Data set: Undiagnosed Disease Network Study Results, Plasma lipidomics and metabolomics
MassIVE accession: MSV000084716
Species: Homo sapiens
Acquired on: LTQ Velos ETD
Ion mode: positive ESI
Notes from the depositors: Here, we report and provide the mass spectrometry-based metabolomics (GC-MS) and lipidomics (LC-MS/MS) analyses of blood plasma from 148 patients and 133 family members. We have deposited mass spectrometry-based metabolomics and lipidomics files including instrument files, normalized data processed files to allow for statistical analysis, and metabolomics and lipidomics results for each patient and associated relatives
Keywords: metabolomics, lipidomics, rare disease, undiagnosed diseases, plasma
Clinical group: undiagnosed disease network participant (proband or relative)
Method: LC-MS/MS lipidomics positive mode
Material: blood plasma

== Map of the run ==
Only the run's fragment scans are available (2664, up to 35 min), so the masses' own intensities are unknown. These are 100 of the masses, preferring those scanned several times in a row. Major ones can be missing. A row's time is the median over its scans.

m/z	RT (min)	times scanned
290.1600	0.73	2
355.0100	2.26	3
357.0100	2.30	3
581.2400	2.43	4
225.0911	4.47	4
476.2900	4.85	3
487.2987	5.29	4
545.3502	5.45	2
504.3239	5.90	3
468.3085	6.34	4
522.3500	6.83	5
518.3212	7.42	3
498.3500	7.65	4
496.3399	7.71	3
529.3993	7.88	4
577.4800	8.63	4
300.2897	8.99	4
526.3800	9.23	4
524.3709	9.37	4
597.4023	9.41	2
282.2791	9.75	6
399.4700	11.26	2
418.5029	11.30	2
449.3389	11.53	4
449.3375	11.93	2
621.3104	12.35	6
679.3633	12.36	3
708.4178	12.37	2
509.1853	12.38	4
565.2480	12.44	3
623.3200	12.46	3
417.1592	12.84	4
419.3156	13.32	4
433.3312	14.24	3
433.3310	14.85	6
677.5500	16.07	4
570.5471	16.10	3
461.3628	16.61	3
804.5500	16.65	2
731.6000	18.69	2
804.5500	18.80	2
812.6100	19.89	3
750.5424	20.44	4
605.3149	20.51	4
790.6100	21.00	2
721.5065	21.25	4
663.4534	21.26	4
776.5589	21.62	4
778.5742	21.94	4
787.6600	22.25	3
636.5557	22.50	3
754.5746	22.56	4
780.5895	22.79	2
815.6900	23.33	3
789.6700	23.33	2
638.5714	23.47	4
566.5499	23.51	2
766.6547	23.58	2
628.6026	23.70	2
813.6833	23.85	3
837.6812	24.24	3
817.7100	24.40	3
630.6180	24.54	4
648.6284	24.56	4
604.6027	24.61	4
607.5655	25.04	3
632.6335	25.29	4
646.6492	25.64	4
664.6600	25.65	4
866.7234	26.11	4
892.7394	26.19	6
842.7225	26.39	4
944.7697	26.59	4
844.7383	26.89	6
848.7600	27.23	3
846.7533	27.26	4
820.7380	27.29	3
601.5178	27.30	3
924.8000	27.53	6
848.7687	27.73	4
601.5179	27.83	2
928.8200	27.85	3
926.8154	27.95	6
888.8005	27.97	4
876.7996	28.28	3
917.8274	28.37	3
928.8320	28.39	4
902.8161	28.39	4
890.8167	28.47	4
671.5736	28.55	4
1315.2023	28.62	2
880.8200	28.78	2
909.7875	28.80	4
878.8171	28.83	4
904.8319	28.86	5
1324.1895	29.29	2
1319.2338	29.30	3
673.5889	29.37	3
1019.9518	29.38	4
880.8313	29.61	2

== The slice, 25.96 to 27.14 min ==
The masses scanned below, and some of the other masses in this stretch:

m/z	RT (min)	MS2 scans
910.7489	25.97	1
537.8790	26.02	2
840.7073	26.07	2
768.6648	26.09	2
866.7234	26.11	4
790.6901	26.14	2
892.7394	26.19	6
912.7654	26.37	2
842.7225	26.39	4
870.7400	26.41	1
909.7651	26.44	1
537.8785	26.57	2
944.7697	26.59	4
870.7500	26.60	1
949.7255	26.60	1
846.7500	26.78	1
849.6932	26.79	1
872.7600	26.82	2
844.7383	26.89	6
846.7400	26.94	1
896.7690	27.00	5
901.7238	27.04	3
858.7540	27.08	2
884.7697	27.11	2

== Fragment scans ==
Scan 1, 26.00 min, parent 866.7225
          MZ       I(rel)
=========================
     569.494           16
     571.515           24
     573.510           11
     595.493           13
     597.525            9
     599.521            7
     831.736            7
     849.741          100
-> Fragments: 597.525 C40H69O3+, 595.493 C36H67O6+, 573.510 C34H69O6+, 569.494 C38H65O3+. Tentative composition C55H96NO6+. Much of the strong signal is not assigned to this ion.

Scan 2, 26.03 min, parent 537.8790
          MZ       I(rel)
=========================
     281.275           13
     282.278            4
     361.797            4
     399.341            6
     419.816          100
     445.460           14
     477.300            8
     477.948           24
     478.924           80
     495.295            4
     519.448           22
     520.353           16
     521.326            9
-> Likely inorganic or metal-containing ion. A better scan would help confirm this. Estimated probability 0.78.

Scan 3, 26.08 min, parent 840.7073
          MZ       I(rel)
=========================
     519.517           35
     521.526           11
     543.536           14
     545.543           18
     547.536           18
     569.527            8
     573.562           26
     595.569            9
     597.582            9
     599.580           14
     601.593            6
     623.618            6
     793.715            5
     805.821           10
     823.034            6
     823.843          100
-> Assigned ions: 597.582 C38H77O4+, 573.562 C39H73O2+, 543.536 C34H71O4+. Tentative composition C53H94NO6+.

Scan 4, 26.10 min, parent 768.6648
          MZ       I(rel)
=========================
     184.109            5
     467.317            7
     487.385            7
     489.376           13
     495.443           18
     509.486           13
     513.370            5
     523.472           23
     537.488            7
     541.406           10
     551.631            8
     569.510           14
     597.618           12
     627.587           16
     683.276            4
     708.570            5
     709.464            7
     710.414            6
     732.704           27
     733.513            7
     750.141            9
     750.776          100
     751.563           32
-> Tentative composition C53H86NO2+. A better scan would help confirm this.

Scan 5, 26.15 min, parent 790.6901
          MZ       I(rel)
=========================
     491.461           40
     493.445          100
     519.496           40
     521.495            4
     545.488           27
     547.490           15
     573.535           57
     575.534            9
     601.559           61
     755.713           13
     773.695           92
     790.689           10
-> Tentative composition C49H92NO6+. A better scan would help confirm this.

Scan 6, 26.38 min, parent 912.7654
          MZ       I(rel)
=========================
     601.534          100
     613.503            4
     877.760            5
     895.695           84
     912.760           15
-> Tentative composition C57H102NO7+. A better scan would help confirm this. Much of the strong signal is not assigned to this ion.

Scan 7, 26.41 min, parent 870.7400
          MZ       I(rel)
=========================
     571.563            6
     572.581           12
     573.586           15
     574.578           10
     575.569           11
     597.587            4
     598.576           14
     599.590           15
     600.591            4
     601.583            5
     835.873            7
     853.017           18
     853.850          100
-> Tentative composition C55H98NO6+. The selected precursor is its M+2 isotope peak.

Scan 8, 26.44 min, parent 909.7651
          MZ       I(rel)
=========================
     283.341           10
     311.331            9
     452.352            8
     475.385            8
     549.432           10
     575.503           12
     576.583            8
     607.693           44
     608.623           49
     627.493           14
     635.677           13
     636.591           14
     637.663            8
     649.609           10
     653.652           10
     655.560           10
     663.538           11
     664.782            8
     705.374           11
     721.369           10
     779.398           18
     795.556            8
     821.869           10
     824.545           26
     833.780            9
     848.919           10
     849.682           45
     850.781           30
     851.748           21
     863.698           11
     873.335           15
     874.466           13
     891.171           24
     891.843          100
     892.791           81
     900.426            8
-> Tentative composition C57H101N2O6+. This ion alone may not settle the call.

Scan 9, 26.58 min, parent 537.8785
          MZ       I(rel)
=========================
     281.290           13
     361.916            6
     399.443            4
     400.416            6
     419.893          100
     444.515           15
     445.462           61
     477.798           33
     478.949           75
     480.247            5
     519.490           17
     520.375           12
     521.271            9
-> Likely inorganic or metal-containing ion. A better scan would help confirm this. Estimated probability 0.78.

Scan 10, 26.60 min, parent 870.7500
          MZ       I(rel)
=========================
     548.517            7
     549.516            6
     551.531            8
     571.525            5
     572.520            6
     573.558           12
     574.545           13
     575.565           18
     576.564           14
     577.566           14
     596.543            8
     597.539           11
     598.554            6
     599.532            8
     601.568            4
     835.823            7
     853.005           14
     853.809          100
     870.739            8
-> Tentative composition C55H100NO6+. A better scan would help confirm this. Much of the strong signal is not assigned to this ion.

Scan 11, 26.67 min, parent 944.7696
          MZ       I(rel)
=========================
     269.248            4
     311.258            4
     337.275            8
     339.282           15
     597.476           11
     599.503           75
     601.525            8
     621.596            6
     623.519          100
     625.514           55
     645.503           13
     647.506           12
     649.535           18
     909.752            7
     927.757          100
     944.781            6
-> Assigned ions: 647.506 C43H67O4+, 623.519 C45H67O+, 599.503 C39H67O4+. triacylglycerol; TG 58:10; C61H98O6; [M+NH4]+.

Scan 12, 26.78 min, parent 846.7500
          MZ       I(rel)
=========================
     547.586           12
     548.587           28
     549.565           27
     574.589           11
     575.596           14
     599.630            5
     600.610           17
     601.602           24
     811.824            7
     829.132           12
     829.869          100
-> Tentative composition C53H100NO6+. A better scan would help confirm this.

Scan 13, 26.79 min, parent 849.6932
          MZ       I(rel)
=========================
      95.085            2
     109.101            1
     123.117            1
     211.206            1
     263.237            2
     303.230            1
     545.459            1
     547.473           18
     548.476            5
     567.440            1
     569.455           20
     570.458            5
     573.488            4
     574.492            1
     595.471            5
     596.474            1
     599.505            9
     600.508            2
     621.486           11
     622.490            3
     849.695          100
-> Tentative composition C53H94NaO6+.

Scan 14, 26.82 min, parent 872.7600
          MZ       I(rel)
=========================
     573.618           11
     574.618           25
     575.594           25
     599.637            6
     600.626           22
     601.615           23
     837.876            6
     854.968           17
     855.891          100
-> Ion formula C55H100NO6+; adduct and structure open. The selected precursor is its M+2 isotope peak.

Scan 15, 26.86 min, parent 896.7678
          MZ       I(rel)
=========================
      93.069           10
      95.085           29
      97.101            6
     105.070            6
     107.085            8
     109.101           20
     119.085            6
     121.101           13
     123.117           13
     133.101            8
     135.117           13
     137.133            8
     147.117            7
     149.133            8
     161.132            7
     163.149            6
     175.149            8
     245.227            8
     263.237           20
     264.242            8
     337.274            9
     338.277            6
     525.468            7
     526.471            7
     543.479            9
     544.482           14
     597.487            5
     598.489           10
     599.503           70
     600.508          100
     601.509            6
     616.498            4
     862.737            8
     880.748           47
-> Fragment formulas: 599.503 C39H67O4+, 263.237 C18H31O+, 109.101 C8H13+, 95.085 C7H11+. [M+NH4]+ of TG 54:6, C57H98O6 (rule-based lipid annotation). Sum composition; the individual chains are not resolved.

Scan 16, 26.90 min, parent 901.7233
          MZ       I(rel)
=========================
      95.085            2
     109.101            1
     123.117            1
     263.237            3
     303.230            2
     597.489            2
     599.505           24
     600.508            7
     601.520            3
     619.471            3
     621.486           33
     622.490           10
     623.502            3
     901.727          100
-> Elutes with scan 15, and together they fit one molecule, C57H98O6, as [M+NH4]+ there and [M+Na]+ here. So this ion is probably C57H98NaO6+.

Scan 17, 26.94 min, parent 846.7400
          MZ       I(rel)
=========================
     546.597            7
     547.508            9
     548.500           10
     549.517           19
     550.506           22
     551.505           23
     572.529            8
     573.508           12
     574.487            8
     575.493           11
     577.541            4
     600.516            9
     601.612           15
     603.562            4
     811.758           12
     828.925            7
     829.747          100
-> Tentative composition C53H98NO6+. The selected precursor is its M+2 isotope peak.

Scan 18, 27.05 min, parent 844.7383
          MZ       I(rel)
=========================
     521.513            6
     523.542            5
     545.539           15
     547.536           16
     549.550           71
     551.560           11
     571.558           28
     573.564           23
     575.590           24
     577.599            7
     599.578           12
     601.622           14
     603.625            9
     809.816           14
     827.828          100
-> Tentative composition C53H98NO6+. A better scan would help confirm this.

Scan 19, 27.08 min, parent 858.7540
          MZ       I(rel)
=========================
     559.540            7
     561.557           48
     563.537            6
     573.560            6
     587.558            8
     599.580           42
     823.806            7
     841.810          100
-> Tentative composition C54H100NO6+. Much of the strong signal is not assigned to this ion.

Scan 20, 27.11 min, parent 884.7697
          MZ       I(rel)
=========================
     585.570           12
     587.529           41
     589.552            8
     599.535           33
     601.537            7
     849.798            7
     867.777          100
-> Tentative composition C56H102NO6+. Much of the strong signal is not assigned to this ion.

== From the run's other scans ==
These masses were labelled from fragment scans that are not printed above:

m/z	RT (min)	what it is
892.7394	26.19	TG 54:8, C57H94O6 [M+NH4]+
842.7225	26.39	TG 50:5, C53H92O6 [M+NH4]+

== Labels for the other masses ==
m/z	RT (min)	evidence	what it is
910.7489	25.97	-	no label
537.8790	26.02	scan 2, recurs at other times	probably an inorganic or metal-containing ion (perhaps background, or a peak's tail)
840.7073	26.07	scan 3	tentatively C53H94NO6+
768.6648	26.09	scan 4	tentatively C53H86NO2+
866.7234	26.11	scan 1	tentatively C55H96NO6+ (the spectrum may be mixed)
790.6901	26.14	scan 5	tentatively C49H92NO6+
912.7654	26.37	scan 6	tentatively C57H102NO7+ (the spectrum may be mixed)
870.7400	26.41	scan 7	perhaps an isotope peak of C55H98NO6+
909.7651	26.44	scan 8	tentatively C57H101N2O6+
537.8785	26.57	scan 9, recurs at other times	probably an inorganic or metal-containing ion (perhaps background, or a peak's tail)
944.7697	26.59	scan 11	TG 58:10, C61H98O6 [M+NH4]+
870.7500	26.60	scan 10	tentatively C55H100NO6+ (the spectrum may be mixed)
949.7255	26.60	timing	probably [M+Na]+ of the molecule that gives 944.7697 (TG 58:10)
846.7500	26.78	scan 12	tentatively C53H100NO6+
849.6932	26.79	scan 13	tentatively C53H94NaO6+
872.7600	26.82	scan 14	perhaps an isotope peak of C55H100NO6+
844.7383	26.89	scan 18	tentatively C53H98NO6+
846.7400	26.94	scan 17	perhaps an isotope peak of C53H98NO6+
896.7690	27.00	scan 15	TG 54:6, C57H98O6 [M+NH4]+
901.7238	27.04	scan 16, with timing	probably [M+Na]+ of the molecule that gives 896.7690 (TG 54:6)
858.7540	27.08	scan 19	tentatively C54H100NO6+ (the spectrum may be mixed)
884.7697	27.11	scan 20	tentatively C56H102NO6+ (the spectrum may be mixed)

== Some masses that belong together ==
- At 26.59 min, 2 masses probably come from one molecule, TG 58:10 (C61H98O6): 944.7697 [M+NH4]+ and 949.7255 [M+Na]+.
- At 27.00 min, 2 masses probably come from one molecule, TG 54:6 (C57H98O6): 896.7690 [M+NH4]+ and 901.7238 [M+Na]+.